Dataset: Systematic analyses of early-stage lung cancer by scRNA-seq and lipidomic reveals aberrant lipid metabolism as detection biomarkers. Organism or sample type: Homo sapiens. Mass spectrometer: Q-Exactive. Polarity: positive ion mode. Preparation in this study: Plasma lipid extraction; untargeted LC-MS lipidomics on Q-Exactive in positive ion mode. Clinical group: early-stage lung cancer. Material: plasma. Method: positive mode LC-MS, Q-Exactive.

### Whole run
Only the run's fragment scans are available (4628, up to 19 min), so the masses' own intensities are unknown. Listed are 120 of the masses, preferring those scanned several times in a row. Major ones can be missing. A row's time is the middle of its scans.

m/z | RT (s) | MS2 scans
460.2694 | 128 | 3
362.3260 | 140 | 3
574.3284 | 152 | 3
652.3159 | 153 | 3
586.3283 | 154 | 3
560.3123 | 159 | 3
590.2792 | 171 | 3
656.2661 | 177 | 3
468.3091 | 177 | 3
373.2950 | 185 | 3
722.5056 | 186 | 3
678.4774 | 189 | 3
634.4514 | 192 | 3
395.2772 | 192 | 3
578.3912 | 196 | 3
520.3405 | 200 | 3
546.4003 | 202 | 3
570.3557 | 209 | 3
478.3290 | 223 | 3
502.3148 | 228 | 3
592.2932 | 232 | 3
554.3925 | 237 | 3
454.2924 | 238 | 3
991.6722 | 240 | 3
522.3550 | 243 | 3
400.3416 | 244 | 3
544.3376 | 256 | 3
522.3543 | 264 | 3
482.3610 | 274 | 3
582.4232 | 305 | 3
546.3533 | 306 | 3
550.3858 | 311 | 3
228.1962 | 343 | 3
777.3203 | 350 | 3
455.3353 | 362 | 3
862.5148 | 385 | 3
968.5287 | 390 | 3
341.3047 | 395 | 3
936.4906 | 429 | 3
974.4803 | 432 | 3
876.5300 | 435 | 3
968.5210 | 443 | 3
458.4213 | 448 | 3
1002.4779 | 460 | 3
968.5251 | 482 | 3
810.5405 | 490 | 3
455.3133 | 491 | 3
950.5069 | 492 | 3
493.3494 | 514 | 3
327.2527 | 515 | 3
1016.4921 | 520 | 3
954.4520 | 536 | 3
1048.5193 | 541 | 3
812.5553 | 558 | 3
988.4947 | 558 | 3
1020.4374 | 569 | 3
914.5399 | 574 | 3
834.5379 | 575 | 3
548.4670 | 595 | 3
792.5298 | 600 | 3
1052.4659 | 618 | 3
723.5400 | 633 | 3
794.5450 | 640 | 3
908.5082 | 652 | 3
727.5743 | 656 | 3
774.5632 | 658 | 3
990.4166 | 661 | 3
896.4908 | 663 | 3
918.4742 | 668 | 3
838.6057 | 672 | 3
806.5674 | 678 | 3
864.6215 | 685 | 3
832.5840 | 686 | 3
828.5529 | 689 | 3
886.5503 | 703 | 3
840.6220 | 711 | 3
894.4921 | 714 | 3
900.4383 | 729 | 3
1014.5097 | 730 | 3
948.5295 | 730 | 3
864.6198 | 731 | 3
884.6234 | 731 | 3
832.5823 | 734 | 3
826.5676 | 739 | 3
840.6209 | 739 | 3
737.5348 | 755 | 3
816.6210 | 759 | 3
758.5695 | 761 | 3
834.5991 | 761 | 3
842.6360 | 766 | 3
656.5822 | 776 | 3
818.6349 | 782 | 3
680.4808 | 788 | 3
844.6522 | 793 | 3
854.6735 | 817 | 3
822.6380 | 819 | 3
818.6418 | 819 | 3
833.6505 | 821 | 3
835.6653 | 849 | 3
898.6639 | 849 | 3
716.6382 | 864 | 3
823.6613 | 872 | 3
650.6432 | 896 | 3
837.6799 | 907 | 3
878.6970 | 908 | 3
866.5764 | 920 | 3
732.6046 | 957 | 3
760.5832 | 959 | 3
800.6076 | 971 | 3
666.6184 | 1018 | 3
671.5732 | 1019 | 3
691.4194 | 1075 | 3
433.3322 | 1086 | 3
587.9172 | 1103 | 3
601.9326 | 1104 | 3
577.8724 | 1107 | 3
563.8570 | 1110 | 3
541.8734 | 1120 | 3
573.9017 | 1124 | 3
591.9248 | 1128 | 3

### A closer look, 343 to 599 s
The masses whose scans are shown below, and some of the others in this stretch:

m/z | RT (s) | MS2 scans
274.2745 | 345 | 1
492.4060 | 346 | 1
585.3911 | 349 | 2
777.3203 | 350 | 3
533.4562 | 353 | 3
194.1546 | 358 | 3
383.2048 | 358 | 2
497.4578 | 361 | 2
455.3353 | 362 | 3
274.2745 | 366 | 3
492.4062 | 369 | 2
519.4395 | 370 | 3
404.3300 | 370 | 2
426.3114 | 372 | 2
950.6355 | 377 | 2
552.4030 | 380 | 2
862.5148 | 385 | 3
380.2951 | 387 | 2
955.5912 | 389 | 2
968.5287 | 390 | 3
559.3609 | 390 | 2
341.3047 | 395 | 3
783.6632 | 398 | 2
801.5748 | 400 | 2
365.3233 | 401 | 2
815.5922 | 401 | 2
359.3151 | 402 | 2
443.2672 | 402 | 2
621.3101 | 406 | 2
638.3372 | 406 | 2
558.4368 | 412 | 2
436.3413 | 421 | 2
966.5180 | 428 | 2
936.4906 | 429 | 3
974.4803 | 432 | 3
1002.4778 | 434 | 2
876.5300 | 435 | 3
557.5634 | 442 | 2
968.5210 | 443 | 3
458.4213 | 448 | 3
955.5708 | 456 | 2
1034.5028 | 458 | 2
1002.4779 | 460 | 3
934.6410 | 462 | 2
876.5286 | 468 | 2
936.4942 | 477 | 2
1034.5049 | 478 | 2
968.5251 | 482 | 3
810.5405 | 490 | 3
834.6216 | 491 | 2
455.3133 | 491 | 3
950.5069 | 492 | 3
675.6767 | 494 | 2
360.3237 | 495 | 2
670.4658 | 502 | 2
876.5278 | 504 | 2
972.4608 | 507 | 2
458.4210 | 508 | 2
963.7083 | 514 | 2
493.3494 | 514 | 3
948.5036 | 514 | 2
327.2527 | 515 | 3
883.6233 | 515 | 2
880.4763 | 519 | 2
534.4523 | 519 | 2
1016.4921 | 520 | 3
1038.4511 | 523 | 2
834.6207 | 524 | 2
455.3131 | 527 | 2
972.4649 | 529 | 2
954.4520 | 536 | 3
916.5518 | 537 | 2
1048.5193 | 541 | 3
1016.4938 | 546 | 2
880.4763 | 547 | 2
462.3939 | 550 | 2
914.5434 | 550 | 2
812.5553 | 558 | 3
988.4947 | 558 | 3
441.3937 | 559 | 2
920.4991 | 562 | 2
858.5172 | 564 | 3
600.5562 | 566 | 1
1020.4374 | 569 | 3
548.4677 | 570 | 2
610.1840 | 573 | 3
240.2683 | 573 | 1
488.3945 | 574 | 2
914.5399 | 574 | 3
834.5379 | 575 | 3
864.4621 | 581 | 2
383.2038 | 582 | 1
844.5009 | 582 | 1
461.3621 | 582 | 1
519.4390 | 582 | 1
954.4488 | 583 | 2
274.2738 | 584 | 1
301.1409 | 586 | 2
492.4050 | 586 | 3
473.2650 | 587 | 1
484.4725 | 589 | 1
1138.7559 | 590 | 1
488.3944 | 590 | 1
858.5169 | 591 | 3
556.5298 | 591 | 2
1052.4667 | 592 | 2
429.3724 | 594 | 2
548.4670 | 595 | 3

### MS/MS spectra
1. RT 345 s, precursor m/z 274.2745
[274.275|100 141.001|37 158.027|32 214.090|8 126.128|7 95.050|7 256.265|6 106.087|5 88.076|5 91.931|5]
Ion formula C16H36NO2+; adduct and structure open.

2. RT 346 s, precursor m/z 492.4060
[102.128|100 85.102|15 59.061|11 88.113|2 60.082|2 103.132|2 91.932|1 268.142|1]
Ion formula probably C30H54NO4+. Confidence 0.81.
Fragment ions:
85.102 C6H13+

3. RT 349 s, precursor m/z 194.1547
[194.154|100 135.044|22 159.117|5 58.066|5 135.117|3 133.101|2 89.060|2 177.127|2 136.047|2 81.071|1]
Likely formula C12H19NO ([M+H]+, ion C12H20NO+).

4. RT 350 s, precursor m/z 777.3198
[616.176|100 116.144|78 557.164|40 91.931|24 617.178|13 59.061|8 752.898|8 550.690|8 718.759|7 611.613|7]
By mass alone: 116.144 C7H18N+, 59.061 C2H7N2+.

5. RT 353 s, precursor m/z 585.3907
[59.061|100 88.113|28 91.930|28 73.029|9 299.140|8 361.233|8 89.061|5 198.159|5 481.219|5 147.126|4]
By mass alone: 89.061 C4H9O2+, 88.113 C5H14N+, 73.029 C3H5O2+, 59.061 C2H7N2+. Ranked ion formulas (unconfirmed): C34H53N2O6+ 0.10.

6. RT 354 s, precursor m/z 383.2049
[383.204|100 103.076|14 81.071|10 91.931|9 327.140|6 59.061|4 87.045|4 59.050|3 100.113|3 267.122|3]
[M+Na]+ of C18H32O7, probably Tributyl citrate, CCCCOC(=O)CC(O)(CC(=O)OCCCC)C(=O)OCCCC. Confidence 0.76. Likely class: Carboxylic acids and derivatives. This ion alone may not settle the call.
Fragment ions:
59.050 C3H7O+
81.071 C6H9+
87.045 C4H7O2+
103.076 C5H11O2+
267.122 C12H20NaO5+
327.140 C14H24NaO7+ (loss of C4H8)
383.204 C18H32NaO7+ precursor

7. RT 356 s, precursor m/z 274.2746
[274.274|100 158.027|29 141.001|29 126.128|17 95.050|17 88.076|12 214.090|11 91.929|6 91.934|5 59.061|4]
Ion formula C16H36NO2+; adduct and structure open.

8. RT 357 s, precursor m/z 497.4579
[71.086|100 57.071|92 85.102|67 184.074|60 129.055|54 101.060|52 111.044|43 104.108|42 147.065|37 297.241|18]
By mass alone: 104.108 C5H14NO+, 85.102 C6H13+, 71.086 C5H11+, 57.071 C4H9+. Possible markers: 104.108 (choline).

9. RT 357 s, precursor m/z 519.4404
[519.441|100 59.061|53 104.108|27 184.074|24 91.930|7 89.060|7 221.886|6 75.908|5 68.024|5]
By mass alone: 104.108 C5H14NO+, 89.060 C4H9O2+, 68.024 C2H2N3+, 59.061 C2H7N2+. Possible markers: 104.108 (choline).

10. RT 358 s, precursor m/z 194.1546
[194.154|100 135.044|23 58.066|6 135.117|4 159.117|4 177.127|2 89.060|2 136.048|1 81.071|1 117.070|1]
Likely formula C12H19NO ([M+H]+, ion C12H20NO+).

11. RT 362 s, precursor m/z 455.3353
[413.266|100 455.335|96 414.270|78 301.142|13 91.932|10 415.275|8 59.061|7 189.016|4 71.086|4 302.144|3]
Ion formula probably C24H48NaO6+. This ion alone may not settle the call. Much of the strong signal is not assigned to this ion.

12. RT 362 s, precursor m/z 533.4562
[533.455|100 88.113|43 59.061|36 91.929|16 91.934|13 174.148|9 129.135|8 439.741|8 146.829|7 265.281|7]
Ion formula probably C32H62NaO4+. This ion alone may not settle the call. Much of the strong signal is not assigned to this ion.

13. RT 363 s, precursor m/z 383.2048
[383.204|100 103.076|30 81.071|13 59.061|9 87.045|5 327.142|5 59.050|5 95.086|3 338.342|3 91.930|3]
[M+Na]+ of C18H32O7, probably Tributyl citrate, CCCCOC(=O)CC(O)(CC(=O)OCCCC)C(=O)OCCCC. This scan alone may not settle the call. Confidence 0.71.
Candidates for C18H32O7 [M+Na]+, with the chance of each:
Tributyl citrate, CCCCOC(=O)CC(O)(CC(=O)OCCCC)C(=O)OCCCC 0.71
not listed 0.29
Fragment ions:
59.050 C3H7O+
81.071 C6H9+
87.045 C4H7O2+
95.086 C7H11+
103.076 C5H11O2+
327.142 C14H24NaO7+ (loss of C4H8)
383.204 C18H32NaO7+ precursor

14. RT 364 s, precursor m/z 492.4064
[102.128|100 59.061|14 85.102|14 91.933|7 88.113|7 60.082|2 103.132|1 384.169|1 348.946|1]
Ion formula probably C30H54NO4+. Confidence 0.65.
Fragment ions:
85.102 C6H13+
88.113 C5H14N+
102.128 C6H16N+

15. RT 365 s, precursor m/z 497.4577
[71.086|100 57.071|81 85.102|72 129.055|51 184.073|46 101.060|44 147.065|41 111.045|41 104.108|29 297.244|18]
By mass alone: 104.108 C5H14NO+, 85.102 C6H13+, 71.086 C5H11+, 57.071 C4H9+. Possible markers: 104.108 (choline).

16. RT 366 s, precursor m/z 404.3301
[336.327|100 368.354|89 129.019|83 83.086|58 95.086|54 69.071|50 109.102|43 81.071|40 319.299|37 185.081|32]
Precursor loses HCl to 368.354. By mass alone: 109.102 C8H13+, 95.086 C7H11+, 83.086 C6H11+, 81.071 C6H9+, 69.071 C5H9+.

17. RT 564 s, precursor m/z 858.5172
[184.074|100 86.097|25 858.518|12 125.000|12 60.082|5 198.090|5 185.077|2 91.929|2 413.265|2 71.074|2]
By mass alone: 86.097 C5H12N+, 60.082 C3H10N+.

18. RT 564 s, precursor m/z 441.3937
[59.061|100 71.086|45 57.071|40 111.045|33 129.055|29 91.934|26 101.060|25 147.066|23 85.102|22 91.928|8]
Likely formula C27H52O4 ([M+H]+, ion C27H53O4+). Confidence 0.89. Likely class: Fatty Acyls.
Candidates for C27H52O4 [M+H]+, with the chance of each:
CCCCCCCCCCCCCOC(=O)CCCCC(=O)OCCCCCCCC (in silico) 0.14
not listed 0.86
Fragment ions:
57.071 C4H9+
71.086 C5H11+
85.102 C6H13+
101.060 C5H9O2+
111.045 C6H7O2+
129.055 C6H9O3+
147.066 C6H11O4+

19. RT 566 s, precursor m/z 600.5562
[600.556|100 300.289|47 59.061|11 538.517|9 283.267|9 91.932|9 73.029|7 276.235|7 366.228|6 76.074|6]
Ion formula probably C36H74NO5+. This scan alone may not settle the call. Confidence 0.80.
Fragment ions:
73.029 C3H5O2+
276.235 C18H30NO+
283.267 C18H35O2+
300.289 C18H38NO2+
600.556 C36H74NO5+ precursor

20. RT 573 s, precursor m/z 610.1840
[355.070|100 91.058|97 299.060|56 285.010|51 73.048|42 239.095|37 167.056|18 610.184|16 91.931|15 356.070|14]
Likely siloxane background ion. Confidence 0.95.

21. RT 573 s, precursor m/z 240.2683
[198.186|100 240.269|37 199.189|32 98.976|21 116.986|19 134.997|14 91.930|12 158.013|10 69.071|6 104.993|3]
Ion formula C16H34N+; adduct and structure open. This scan alone may not settle the call. Much of the strong signal is not assigned to this ion.

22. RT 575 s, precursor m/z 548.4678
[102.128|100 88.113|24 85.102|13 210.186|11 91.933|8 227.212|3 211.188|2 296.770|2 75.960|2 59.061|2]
By mass alone: 102.128 C6H16N+, 88.113 C5H14N+, 85.102 C6H13+.

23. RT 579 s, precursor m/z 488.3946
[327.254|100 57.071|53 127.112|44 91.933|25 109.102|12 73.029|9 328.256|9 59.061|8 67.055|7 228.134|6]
Ion formula probably C27H54NO6+.
Fragment ions:
57.071 C4H9+
67.055 C5H7+
73.029 C3H5O2+
109.102 C8H13+
127.112 C8H15O+
327.254 C19H35O4+

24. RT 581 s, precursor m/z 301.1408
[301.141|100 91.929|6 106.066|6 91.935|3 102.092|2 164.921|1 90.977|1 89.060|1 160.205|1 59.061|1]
By mass alone: 106.066 C7H8N+, 89.060 C4H9O2+, 59.061 C2H7N2+. Possible markers: 89.060 (polyethylene glycol unit).

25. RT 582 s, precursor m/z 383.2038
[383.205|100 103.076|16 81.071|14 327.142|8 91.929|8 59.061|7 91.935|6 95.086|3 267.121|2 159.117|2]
[M+Na]+ of C18H32O7, probably Tributyl citrate, CCCCOC(=O)CC(O)(CC(=O)OCCCC)C(=O)OCCCC. This scan alone may not settle the call. Confidence 0.73.
Candidates for C18H32O7 [M+Na]+, with the chance of each:
Tributyl citrate, CCCCOC(=O)CC(O)(CC(=O)OCCCC)C(=O)OCCCC 0.73
not listed 0.27
Fragment ions:
81.071 C6H9+
95.086 C7H11+
103.076 C5H11O2+
159.117 C12H15+
267.121 C12H20NaO5+
327.142 C14H24NaO7+ (loss of C4H8)
383.205 C18H32NaO7+ precursor

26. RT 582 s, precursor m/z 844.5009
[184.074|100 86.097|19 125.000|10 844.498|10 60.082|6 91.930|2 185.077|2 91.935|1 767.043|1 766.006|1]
By mass alone: 86.097 C5H12N+, 60.082 C3H10N+.

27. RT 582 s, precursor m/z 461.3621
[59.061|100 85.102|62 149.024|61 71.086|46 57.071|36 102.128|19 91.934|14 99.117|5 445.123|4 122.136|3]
Ion formula C29H49O4+; adduct and structure open. Confidence 1.00. Likely class: Benzene and substituted derivatives.
Fragment ions:
57.071 C4H9+
71.086 C5H11+
85.102 C6H13+
99.117 C7H15+
149.024 C8H5O3+

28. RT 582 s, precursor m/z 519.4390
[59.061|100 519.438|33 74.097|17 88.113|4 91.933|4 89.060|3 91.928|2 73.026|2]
Ion formula C31H60NaO4+; adduct and structure open. This ion alone may not settle the call. Much of the strong signal is not assigned to this ion.

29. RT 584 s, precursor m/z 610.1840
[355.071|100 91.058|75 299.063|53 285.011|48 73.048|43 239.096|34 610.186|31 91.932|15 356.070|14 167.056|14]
Likely siloxane background ion. Confidence 0.95.

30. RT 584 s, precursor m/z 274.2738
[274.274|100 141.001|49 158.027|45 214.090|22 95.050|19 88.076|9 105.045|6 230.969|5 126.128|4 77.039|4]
Ion formula C16H36NO2+; adduct and structure open.

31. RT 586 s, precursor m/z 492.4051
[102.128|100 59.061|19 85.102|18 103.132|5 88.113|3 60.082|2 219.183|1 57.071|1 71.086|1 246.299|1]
Ion formula probably C30H54NO4+. Confidence 0.81.
Fragment ions:
85.102 C6H13+

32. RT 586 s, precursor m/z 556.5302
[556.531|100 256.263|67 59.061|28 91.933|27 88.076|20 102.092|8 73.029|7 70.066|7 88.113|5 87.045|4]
Ion formula probably C34H70NO4+. Confidence 0.75. Likely class: Fatty Acyls.
Fragment ions:
73.029 C3H5O2+
87.045 C4H7O2+
256.263 C16H34NO+
556.531 C34H70NO4+ precursor

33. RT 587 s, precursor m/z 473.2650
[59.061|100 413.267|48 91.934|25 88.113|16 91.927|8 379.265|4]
By mass alone: 88.113 C5H14N+, 59.061 C2H7N2+. Ranked ion formulas (unconfirmed): C26H37N2O6+ 0.15.

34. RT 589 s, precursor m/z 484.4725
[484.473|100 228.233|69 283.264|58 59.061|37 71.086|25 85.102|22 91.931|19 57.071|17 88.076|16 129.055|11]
Ion formula probably C30H62NO3+. Confidence 0.66.
Fragment ions:
57.071 C4H9+
71.086 C5H11+
85.102 C6H13+
129.055 C6H9O3+
228.233 C14H30NO+
283.264 C18H35O2+
484.473 C30H62NO3+ precursor

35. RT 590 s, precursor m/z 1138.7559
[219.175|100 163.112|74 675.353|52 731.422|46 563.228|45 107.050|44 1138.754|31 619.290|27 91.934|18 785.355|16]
Ion formula probably C69H104NO12+. Confidence 0.69.
Candidates for C69H100O12 [M+NH4]+, with the chance of each:
CC(C)(C)c1cc(CCC(=O)OCC(COC(=O)CCc2cc(C(C)(C)C)c(O)c(C(C)(C)C)c2)(COC(=O)CCc2cc(C(C)(C)C)c(O)c(C(C)(C)C)c2)COC(=O)CCc2cc(C(C)(C)C)c(O)c(C(C)(C)C)c2)ccc1O 0.23
CC(C)(C)c1cc(CCC(=O)OC(OC(=O)CCc2cc(C(C)(C)C)c(O)c(C(C)(C)C)c2)(OC(=O)CCc2cc(C(C)(C)C)c(O)c(C(C)(C)C)c2)OC(=O)CCc2cc(C(C)(C)C)c(O)c(C(C)(C)C)c2)cc(C(C)(C)C)c1O 0.08
not listed 0.69
Fragment ions:
107.050 C7H7O+
163.112 C11H15O+
219.175 C15H23O+
675.353 C40H51O9+
731.422 C44H59O9+
785.355 C45H53O12+
1138.754 C69H104NO12+ precursor

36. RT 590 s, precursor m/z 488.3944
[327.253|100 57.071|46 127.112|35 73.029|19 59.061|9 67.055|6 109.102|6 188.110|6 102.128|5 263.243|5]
Ion formula probably C27H54NO6+.
Fragment ions:
57.071 C4H9+
67.055 C5H7+
73.029 C3H5O2+
109.102 C8H13+
127.112 C8H15O+
327.253 C19H35O4+

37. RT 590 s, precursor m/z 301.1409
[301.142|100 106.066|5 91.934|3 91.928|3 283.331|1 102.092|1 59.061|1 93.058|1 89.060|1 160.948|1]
By mass alone: 106.066 C7H8N+, 89.060 C4H9O2+, 59.061 C2H7N2+. Possible markers: 89.060 (polyethylene glycol unit).

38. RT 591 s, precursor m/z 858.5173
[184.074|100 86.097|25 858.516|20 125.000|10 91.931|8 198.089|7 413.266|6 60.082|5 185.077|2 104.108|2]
By mass alone: 86.097 C5H12N+, 60.082 C3H10N+.

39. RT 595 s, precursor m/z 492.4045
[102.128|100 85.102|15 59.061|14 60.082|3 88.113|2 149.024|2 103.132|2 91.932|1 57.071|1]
Ion formula probably C30H54NO4+. Confidence 0.81.
Fragment ions:
85.102 C6H13+

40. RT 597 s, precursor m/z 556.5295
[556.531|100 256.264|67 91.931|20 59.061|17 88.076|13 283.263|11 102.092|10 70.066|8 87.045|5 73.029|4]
Ion formula probably C34H70NO4+. Confidence 0.75. Likely class: Fatty Acyls.
Fragment ions:
73.029 C3H5O2+
87.045 C4H7O2+
256.264 C16H34NO+
283.263 C18H35O2+
556.531 C34H70NO4+ precursor

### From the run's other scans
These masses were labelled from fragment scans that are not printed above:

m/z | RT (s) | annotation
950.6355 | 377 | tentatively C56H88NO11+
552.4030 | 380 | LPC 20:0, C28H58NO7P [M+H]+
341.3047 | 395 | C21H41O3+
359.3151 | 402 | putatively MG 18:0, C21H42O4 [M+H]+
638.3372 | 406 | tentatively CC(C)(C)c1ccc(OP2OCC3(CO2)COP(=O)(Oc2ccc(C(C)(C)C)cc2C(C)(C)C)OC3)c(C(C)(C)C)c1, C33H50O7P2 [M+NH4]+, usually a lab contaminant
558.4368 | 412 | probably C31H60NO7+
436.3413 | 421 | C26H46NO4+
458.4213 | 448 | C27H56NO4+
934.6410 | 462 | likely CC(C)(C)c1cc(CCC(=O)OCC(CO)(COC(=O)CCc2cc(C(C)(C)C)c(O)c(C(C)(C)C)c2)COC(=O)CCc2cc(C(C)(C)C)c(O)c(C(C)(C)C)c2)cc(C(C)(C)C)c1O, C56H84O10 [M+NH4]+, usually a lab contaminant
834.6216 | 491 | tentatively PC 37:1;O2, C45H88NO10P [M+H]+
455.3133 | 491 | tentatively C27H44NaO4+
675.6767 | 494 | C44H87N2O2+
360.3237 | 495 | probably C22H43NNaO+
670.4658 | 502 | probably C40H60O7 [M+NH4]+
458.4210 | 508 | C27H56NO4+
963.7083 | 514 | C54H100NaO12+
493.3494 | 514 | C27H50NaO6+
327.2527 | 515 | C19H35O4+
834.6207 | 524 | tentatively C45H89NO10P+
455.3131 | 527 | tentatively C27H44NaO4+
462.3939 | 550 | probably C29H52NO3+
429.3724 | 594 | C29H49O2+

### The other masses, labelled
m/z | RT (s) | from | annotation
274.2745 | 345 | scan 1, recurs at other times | probably C16H36NO2+ (perhaps background, or a peak's tail)
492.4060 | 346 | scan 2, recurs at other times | tentatively C30H54NO4+ (perhaps background, or a peak's tail)
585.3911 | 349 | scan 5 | not assigned
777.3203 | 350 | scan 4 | not assigned
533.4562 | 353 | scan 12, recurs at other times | tentatively C32H62NaO4+ (the spectrum may be mixed) (perhaps background, or a peak's tail)
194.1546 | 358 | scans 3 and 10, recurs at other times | probably C12H19NO [M+H]+ (perhaps background, or a peak's tail)
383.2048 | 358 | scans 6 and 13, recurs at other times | likely Tributyl citrate, C18H32O7 [M+Na]+, usually a lab contaminant (perhaps background, or a peak's tail)
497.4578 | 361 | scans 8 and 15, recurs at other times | not assigned (perhaps background, or a peak's tail)
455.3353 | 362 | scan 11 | tentatively C24H48NaO6+ (the spectrum may be mixed)
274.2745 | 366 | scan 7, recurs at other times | probably C16H36NO2+ (perhaps background, or a peak's tail)
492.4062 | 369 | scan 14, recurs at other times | tentatively C30H54NO4+ (perhaps background, or a peak's tail)
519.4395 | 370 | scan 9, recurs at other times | not assigned (perhaps background, or a peak's tail)
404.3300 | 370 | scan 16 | not assigned
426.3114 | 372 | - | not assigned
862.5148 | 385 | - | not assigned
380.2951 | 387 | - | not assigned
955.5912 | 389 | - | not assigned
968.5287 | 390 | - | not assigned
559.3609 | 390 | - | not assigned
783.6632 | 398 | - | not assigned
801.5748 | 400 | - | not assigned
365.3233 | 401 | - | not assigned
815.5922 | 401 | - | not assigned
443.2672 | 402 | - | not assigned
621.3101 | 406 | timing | probably [M+H]+ of the molecule that gives 638.3372 (C33H50O7P2), usually a lab contaminant
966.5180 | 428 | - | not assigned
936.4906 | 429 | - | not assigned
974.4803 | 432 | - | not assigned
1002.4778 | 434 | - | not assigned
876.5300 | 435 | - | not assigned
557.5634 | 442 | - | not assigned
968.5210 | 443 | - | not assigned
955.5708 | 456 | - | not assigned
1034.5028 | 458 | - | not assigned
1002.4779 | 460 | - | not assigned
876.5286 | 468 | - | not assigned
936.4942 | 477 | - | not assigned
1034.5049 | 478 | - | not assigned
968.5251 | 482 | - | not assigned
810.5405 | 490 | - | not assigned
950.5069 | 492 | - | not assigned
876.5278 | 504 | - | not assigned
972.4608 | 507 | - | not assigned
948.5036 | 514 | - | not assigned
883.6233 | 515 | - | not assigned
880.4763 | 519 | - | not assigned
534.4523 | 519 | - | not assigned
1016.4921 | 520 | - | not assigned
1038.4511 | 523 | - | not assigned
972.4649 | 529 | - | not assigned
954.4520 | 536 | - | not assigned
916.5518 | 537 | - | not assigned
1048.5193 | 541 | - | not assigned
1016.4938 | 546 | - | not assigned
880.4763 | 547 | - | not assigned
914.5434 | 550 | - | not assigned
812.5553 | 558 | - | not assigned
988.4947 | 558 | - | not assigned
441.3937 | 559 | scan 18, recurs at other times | probably C27H52O4 [M+H]+ (perhaps background, or a peak's tail)
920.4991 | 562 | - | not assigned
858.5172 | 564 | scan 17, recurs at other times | not assigned (perhaps background, or a peak's tail)
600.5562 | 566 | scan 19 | tentatively C36H74NO5+
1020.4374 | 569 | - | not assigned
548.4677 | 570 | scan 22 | not assigned
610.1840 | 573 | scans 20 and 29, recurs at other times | probably a siloxane background ion (perhaps background, or a peak's tail)
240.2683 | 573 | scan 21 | probably C16H34N+ (the spectrum may be mixed)
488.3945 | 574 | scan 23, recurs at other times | tentatively C27H54NO6+ (perhaps background, or a peak's tail)
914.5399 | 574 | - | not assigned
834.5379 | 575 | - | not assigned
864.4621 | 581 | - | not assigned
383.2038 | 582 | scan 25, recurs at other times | likely Tributyl citrate, C18H32O7 [M+Na]+, usually a lab contaminant (perhaps background, or a peak's tail)
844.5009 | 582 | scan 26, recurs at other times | not assigned (perhaps background, or a peak's tail)
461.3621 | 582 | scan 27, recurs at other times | C29H49O4+ (perhaps background, or a peak's tail)
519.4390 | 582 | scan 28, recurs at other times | probably C31H60NaO4+ (the spectrum may be mixed) (perhaps background, or a peak's tail)
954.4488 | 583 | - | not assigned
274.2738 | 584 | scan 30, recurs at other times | probably C16H36NO2+ (perhaps background, or a peak's tail)
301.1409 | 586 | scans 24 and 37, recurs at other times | not assigned (perhaps background, or a peak's tail)
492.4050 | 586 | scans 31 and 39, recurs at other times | tentatively C30H54NO4+ (perhaps background, or a peak's tail)
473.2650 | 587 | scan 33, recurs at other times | not assigned (perhaps background, or a peak's tail)
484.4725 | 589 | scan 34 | tentatively C30H62NO3+
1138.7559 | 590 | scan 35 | tentatively C69H104NO12+
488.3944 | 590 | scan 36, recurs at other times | tentatively C27H54NO6+ (perhaps background, or a peak's tail)
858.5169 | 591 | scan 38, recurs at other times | not assigned (perhaps background, or a peak's tail)
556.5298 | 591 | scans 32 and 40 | tentatively C34H70NO4+
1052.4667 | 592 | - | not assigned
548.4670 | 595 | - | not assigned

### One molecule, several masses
- At 406 s, 2 masses probably come from one molecule, tentatively CC(C)(C)c1ccc(OP2OCC3(CO2)COP(=O)(Oc2ccc(C(C)(C)C)cc2C(C)(C)C)OC3)c(C(C)(C)C)c1 (C33H50O7P2), usually a lab contaminant: 638.3372 [M+NH4]+ and 621.3101 [M+H]+.